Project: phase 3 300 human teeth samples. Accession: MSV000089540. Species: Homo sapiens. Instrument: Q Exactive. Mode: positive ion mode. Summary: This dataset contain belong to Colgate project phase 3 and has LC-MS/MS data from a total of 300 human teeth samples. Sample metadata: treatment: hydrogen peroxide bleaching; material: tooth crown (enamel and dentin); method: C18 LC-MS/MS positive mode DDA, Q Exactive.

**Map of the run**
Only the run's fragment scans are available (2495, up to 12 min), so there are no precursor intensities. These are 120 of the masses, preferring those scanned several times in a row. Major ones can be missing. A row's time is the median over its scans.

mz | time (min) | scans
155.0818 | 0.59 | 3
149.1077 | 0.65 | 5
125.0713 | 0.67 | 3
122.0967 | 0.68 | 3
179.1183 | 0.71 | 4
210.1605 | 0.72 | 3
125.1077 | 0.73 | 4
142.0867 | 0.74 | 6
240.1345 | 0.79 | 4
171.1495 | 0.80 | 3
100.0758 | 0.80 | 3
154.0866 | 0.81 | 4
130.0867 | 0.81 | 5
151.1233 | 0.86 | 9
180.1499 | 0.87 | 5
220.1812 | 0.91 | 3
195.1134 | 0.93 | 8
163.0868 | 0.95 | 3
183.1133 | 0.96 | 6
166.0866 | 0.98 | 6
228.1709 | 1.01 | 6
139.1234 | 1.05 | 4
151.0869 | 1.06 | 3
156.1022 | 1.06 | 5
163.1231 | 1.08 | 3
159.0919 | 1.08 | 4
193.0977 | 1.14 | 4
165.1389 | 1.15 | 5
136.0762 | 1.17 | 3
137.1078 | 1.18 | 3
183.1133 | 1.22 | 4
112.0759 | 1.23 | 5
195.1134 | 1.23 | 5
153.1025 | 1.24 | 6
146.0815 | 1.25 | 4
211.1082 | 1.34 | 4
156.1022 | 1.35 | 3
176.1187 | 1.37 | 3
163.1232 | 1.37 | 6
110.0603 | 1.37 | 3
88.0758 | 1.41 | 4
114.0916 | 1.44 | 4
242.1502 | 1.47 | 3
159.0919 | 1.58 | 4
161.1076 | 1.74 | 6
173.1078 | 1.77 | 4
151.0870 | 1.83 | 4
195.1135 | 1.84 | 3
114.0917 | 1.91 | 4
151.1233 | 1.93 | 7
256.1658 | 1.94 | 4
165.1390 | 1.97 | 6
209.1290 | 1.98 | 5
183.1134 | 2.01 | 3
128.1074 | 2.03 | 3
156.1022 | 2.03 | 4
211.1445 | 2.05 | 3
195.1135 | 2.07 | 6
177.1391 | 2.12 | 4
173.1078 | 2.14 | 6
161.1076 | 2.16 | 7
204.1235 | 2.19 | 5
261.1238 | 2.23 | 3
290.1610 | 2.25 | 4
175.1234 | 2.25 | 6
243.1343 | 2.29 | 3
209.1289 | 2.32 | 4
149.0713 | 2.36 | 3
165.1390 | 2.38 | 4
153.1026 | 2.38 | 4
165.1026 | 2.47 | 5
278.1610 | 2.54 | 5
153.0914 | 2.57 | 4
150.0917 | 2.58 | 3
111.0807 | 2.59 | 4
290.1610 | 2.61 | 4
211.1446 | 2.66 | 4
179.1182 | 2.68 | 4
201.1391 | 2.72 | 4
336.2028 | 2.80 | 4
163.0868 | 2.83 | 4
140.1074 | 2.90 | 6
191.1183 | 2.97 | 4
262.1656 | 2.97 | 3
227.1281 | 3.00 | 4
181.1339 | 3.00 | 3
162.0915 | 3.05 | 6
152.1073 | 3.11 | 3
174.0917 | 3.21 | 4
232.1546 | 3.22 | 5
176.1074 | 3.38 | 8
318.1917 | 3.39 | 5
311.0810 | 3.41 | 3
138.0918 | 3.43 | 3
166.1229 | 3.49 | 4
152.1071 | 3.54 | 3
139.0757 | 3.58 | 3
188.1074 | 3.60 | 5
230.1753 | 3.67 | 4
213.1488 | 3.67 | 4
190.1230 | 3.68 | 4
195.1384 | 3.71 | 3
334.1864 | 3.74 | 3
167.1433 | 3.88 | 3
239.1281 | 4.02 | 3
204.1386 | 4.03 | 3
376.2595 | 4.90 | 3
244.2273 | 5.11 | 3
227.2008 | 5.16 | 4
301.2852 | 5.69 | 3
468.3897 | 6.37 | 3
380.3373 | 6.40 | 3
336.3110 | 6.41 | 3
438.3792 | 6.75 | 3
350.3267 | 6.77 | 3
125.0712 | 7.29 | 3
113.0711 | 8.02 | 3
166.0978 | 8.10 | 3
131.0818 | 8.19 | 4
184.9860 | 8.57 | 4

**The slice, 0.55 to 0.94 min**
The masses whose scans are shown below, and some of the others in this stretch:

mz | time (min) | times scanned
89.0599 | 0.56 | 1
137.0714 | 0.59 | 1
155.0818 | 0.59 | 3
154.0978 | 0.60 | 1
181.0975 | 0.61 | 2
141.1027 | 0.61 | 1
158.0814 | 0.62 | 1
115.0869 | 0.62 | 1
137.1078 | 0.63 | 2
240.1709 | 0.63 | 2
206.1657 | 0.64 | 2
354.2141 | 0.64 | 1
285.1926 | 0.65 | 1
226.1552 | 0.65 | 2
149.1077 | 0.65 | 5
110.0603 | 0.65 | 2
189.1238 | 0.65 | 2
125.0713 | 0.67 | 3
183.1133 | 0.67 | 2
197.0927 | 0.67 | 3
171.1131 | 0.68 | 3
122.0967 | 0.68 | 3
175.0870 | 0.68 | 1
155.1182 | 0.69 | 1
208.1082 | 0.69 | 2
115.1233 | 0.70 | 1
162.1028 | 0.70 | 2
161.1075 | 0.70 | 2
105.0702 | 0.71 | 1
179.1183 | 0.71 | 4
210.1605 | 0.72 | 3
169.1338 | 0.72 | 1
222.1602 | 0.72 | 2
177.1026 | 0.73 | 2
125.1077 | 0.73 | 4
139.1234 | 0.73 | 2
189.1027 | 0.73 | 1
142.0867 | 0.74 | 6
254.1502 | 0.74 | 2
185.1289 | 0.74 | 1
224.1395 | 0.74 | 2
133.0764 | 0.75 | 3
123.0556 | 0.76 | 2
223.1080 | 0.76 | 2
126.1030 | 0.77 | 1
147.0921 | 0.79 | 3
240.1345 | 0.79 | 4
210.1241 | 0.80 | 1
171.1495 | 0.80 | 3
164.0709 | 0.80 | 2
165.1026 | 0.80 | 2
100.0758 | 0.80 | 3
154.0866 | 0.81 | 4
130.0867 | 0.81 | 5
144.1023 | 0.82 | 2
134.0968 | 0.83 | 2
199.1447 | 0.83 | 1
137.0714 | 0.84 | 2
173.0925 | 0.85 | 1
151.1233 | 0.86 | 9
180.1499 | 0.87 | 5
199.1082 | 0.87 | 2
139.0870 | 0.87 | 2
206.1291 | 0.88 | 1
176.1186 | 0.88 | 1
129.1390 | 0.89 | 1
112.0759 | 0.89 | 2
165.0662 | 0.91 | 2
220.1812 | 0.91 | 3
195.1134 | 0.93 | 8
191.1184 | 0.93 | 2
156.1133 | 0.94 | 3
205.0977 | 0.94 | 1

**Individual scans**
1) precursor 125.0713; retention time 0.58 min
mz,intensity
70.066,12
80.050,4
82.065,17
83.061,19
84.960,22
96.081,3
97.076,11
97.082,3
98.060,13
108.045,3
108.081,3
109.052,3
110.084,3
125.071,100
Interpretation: Mass differences fit HCN to 98.060, CO to 97.076, C2H2O to 83.061, HNCO to 82.065. Ion C6H9N2O+, likely [M+H]+ of C6H8N2O; structure open.

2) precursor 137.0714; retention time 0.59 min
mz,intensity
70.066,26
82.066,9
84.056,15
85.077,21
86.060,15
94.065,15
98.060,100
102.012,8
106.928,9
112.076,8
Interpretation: Mass differences fit HNCO to 94.065. Tentative composition C7H9N2O+.

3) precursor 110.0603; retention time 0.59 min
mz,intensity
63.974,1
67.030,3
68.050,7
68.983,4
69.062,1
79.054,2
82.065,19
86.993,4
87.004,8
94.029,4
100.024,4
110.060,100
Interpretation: Mass differences fit CO to 82.065, C2H2O to 68.050. Ion C6H8NO+, likely [M+H]+ of C6H7NO; structure open.

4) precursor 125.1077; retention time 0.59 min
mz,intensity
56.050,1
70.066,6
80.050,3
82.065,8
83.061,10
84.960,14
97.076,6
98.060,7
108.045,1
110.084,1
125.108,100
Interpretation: Mass differences fit C2H4 to 97.076, C3H6 to 83.061, C2H7N to 80.050. Tentative composition C7H13N2+.

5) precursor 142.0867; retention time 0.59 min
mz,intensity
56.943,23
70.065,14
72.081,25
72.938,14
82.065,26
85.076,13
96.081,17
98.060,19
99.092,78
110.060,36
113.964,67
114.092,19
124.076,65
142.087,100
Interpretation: Mass differences fit H2O to 124.076, CO to 114.092, CH4O to 110.060, C2H4O2 to 82.065. Ion C7H12NO2+, likely [M+H]+ of C7H11NO2; structure open.

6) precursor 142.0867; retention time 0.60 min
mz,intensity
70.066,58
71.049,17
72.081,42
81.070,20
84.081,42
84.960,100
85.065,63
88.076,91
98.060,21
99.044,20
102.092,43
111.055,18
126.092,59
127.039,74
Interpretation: Composition C7H12NO2+; not identified further.

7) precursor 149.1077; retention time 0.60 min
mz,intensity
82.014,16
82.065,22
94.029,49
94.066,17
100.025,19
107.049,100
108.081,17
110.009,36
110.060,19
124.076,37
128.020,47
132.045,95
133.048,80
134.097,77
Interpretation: Composition C9H13N2+; not identified further. A better scan would help confirm this. Some main peaks are unassigned, so the spectrum may be mixed.

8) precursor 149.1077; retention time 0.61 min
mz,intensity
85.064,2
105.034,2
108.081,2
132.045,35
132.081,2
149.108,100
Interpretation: Tentative composition C9H13N2+.

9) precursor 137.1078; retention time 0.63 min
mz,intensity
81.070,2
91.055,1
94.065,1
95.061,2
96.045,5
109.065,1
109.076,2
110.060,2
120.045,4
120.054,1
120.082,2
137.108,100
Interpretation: Mass differences fit NH3 to 120.082, C2H4 to 109.076, C3H6 to 95.061. Tentative composition C8H13N2+.

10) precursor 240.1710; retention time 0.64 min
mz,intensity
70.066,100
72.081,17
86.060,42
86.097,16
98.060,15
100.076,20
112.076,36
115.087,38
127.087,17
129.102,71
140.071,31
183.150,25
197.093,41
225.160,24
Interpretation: Tentative composition C12H22N3O2+.

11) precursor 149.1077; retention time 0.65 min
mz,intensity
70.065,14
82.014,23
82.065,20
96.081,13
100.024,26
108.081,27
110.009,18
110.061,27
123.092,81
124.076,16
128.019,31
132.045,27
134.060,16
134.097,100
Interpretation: Composition C9H13N2+; not identified further.

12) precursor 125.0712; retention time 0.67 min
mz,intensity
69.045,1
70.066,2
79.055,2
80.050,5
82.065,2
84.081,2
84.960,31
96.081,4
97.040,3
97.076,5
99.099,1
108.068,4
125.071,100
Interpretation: Mass differences fit CO to 97.076, CH3NO to 80.050. Tentative composition C6H9N2O+.

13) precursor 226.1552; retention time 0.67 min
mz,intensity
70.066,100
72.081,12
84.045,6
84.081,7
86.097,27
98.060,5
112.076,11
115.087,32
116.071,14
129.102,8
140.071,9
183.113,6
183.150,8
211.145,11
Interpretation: Tentative composition C11H20N3O2+.

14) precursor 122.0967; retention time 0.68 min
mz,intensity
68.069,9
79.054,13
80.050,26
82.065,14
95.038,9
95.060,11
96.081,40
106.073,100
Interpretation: Mass differences fit C3H6 to 80.050. Ion C8H12N+, likely [M+H]+ of C8H11N; structure open. Some main peaks are unassigned, so the spectrum may be mixed.

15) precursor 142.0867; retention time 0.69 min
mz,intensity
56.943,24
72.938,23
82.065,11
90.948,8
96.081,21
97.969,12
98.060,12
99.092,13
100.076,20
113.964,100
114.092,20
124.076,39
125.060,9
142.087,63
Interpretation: Mass differences fit H2O to 124.076, CO to 114.092, C2H2O to 100.076, CH2O2 to 96.081. Ion C7H12NO2+, likely [M+H]+ of C7H11NO2; structure open.

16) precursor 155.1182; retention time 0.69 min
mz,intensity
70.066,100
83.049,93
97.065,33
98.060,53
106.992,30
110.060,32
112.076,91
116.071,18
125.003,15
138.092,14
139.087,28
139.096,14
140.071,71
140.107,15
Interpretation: Composition C8H15N2O+; not identified further.

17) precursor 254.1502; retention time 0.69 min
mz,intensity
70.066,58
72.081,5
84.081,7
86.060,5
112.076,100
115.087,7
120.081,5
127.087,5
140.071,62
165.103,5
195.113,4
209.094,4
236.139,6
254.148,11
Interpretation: Ion C12H20N3O3+, likely [M+H]+ of C12H19N3O3; structure open. Class: Carboxylic acids and derivatives.
Structure candidates for C12H19N3O3 [M+H]+, most likely first: CC(=O)N1CCCC1C(=O)N1CCCC1C(N)=O, p=0.49 | CC=C(NC(=O)C1CCCN1C(C)=O)C(=O)NC, p=0.03 | other, p=0.48

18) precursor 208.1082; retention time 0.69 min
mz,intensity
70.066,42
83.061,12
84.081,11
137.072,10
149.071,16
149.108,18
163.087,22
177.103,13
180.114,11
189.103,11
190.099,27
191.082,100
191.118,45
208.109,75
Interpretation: Composition C10H14N3O2+; not identified further.

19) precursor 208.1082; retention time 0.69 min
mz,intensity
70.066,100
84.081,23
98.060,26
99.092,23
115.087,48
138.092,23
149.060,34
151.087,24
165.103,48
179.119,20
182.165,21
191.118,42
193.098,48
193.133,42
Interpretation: Mass differences fit HNCO to 165.103. Composition C10H14N3O2+; not identified further. A better scan would help confirm this.

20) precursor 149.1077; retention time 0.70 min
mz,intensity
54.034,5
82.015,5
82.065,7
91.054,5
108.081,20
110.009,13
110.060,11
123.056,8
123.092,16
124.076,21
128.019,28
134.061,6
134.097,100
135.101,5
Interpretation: Composition C9H13N2+; not identified further.

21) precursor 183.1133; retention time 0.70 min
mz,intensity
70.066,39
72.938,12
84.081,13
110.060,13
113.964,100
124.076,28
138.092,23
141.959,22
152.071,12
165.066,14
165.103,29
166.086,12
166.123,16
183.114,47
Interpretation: Mass differences fit NH3 to 166.086, H2O to 165.103, CH5N to 152.071, CH3NO to 138.092. Tentative composition C9H15N2O2+. A better scan would help confirm this.

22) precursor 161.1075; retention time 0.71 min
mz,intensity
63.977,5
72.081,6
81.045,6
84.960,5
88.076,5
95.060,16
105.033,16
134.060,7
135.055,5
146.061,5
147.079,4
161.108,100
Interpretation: Composition C10H13N2+; not identified further. A better scan would help confirm this.

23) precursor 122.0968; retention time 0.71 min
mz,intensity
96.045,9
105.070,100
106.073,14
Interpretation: Composition C8H12N+; not identified further. Class: Benzene and substituted derivatives.

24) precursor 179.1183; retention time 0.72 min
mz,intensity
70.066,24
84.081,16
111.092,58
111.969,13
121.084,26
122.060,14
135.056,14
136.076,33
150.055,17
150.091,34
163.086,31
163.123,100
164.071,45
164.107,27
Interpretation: Tentative composition C10H15N2O+. May be an in-source fragment.

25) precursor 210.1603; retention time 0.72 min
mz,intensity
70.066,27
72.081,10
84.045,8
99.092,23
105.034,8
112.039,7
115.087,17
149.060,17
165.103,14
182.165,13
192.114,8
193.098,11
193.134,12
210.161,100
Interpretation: Mass differences fit NH3 to 193.134, CO to 182.165, C2H7N to 165.103. Tentative composition C11H20N3O+. A better scan would help confirm this.

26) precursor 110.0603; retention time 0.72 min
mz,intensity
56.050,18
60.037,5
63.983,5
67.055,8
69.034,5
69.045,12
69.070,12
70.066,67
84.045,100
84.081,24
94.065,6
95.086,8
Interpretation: Composition C6H8NO+; not identified further.

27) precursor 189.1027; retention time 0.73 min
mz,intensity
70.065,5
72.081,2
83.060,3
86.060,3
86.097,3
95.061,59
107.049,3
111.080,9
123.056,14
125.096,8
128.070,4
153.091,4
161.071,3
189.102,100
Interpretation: Tentative composition C11H13N2O+.

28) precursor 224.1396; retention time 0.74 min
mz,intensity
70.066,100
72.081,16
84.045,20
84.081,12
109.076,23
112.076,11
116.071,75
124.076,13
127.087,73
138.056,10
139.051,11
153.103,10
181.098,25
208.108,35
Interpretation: Composition C11H18N3O2+; not identified further.

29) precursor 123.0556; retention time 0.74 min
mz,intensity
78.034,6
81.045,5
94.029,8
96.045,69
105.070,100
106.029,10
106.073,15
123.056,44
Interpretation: Mass differences fit HCN to 96.045. Ion C6H7N2O+, likely [M+H]+ of C6H6N2O; structure open.

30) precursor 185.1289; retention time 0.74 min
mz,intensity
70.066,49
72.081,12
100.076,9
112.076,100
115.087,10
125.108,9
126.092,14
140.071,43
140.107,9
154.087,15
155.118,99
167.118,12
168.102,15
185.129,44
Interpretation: Composition C9H17N2O2+; not identified further.

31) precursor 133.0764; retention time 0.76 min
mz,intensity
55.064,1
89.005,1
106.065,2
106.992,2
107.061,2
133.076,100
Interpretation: Mass differences fit HCN to 106.065. Composition C8H9N2+; not identified further. A better scan would help confirm this.

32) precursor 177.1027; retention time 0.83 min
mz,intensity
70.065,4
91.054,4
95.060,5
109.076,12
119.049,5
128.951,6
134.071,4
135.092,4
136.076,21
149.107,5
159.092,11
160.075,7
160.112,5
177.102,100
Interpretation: Composition C10H13N2O+; not identified further. May be an in-source fragment.

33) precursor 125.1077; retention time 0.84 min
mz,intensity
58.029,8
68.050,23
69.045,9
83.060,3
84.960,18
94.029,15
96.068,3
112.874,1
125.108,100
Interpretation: Mass differences fit C3H6 to 83.060, C4H8 to 69.045. Tentative composition C7H13N2+. A better scan would help confirm this.

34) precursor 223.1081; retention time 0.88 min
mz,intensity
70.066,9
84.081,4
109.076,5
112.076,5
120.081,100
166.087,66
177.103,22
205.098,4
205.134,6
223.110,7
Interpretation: C11H14N2O3, [M+H]+: Glycyl-L-phenylalanine or an isomer (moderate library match). NCC(=O)NC(Cc1ccccc1)C(=O)O. Class: Carboxylic acids and derivatives.

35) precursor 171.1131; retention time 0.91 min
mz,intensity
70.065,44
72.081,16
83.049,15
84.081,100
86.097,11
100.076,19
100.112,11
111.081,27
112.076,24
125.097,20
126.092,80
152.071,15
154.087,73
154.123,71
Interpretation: Composition C8H15N2O2+; not identified further.

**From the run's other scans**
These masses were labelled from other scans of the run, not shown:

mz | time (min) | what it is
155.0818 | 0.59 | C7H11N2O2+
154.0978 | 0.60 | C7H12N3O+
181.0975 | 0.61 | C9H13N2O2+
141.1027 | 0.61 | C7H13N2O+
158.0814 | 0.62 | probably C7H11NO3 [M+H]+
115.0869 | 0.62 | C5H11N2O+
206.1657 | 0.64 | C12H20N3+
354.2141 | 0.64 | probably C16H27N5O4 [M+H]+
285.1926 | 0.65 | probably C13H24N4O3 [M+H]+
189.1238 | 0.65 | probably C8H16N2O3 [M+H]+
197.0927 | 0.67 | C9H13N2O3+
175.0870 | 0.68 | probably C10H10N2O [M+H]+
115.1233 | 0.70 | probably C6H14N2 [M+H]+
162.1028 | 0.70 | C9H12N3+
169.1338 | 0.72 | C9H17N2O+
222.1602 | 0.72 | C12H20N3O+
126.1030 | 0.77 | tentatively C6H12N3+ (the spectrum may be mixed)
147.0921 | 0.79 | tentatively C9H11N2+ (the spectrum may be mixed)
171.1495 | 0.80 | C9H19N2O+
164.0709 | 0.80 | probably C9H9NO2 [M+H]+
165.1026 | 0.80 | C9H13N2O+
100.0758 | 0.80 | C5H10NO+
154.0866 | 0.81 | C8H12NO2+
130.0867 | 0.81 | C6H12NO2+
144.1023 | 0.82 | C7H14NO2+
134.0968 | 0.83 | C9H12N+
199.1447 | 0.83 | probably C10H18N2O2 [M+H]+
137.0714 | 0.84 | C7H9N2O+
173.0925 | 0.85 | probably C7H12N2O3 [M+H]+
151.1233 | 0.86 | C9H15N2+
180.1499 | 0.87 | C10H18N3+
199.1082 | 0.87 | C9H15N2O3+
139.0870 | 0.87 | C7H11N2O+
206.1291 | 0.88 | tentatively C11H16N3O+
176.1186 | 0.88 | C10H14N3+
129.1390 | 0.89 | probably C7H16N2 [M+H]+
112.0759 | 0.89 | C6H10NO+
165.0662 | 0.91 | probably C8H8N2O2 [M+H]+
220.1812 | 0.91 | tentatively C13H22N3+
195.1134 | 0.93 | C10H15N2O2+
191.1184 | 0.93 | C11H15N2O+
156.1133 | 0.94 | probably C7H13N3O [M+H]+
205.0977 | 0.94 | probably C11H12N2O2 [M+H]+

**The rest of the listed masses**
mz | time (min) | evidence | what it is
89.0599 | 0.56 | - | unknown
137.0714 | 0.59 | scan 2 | tentatively C7H9N2O+
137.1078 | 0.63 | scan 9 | tentatively C8H13N2+
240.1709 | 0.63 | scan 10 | tentatively C12H22N3O2+
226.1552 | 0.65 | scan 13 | tentatively C11H20N3O2+
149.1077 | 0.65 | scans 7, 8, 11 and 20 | probably C9H13N2+ (the spectrum may be mixed)
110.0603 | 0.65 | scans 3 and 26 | probably C6H7NO [M+H]+
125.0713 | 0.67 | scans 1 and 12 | probably C6H8N2O [M+H]+
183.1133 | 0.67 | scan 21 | tentatively C9H15N2O2+
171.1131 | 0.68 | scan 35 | C8H15N2O2+
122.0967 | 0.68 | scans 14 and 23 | probably C8H11N [M+H]+ (the spectrum may be mixed)
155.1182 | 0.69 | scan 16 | C8H15N2O+
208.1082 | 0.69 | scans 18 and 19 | C10H14N3O2+
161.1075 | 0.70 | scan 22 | probably C10H13N2+
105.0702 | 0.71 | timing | probably [M+H-NH3]+ of the molecule that gives 122.0967 (C8H11N)
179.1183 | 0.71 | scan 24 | tentatively C10H15N2O+
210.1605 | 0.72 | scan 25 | tentatively C11H20N3O+
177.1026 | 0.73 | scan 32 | C10H13N2O+
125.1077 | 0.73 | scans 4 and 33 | tentatively C7H13N2+
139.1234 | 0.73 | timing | probably [M+NH4]+ of the molecule that gives 122.0967 (C8H11N)
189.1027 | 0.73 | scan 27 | tentatively C11H13N2O+
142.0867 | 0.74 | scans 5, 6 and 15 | probably C7H11NO2 [M+H]+
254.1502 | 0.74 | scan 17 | probably C12H19N3O3 [M+H]+
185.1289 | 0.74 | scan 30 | C9H17N2O2+
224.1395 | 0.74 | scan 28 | C11H18N3O2+
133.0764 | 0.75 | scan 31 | probably C8H9N2+
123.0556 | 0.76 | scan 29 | probably C6H6N2O [M+H]+
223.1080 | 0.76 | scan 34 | tentatively Glycyl-L-phenylalanine or an isomer, C11H14N2O3 [M+H]+
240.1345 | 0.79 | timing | probably [M+NH4]+ of the molecule that gives 223.1080 (tentatively Glycyl-L-phenylalanine or an isomer)
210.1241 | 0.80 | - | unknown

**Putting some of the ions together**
- At 0.68 min, 3 masses probably come from one molecule, C8H11N: 122.0967 [M+H]+, 139.1234 [M+NH4]+ and 105.0702 [M+H-NH3]+.
- At 0.76 min, 2 masses probably come from one molecule, tentatively Glycyl-L-phenylalanine or an isomer (C11H14N2O3): 223.1080 [M+H]+ and 240.1345 [M+NH4]+.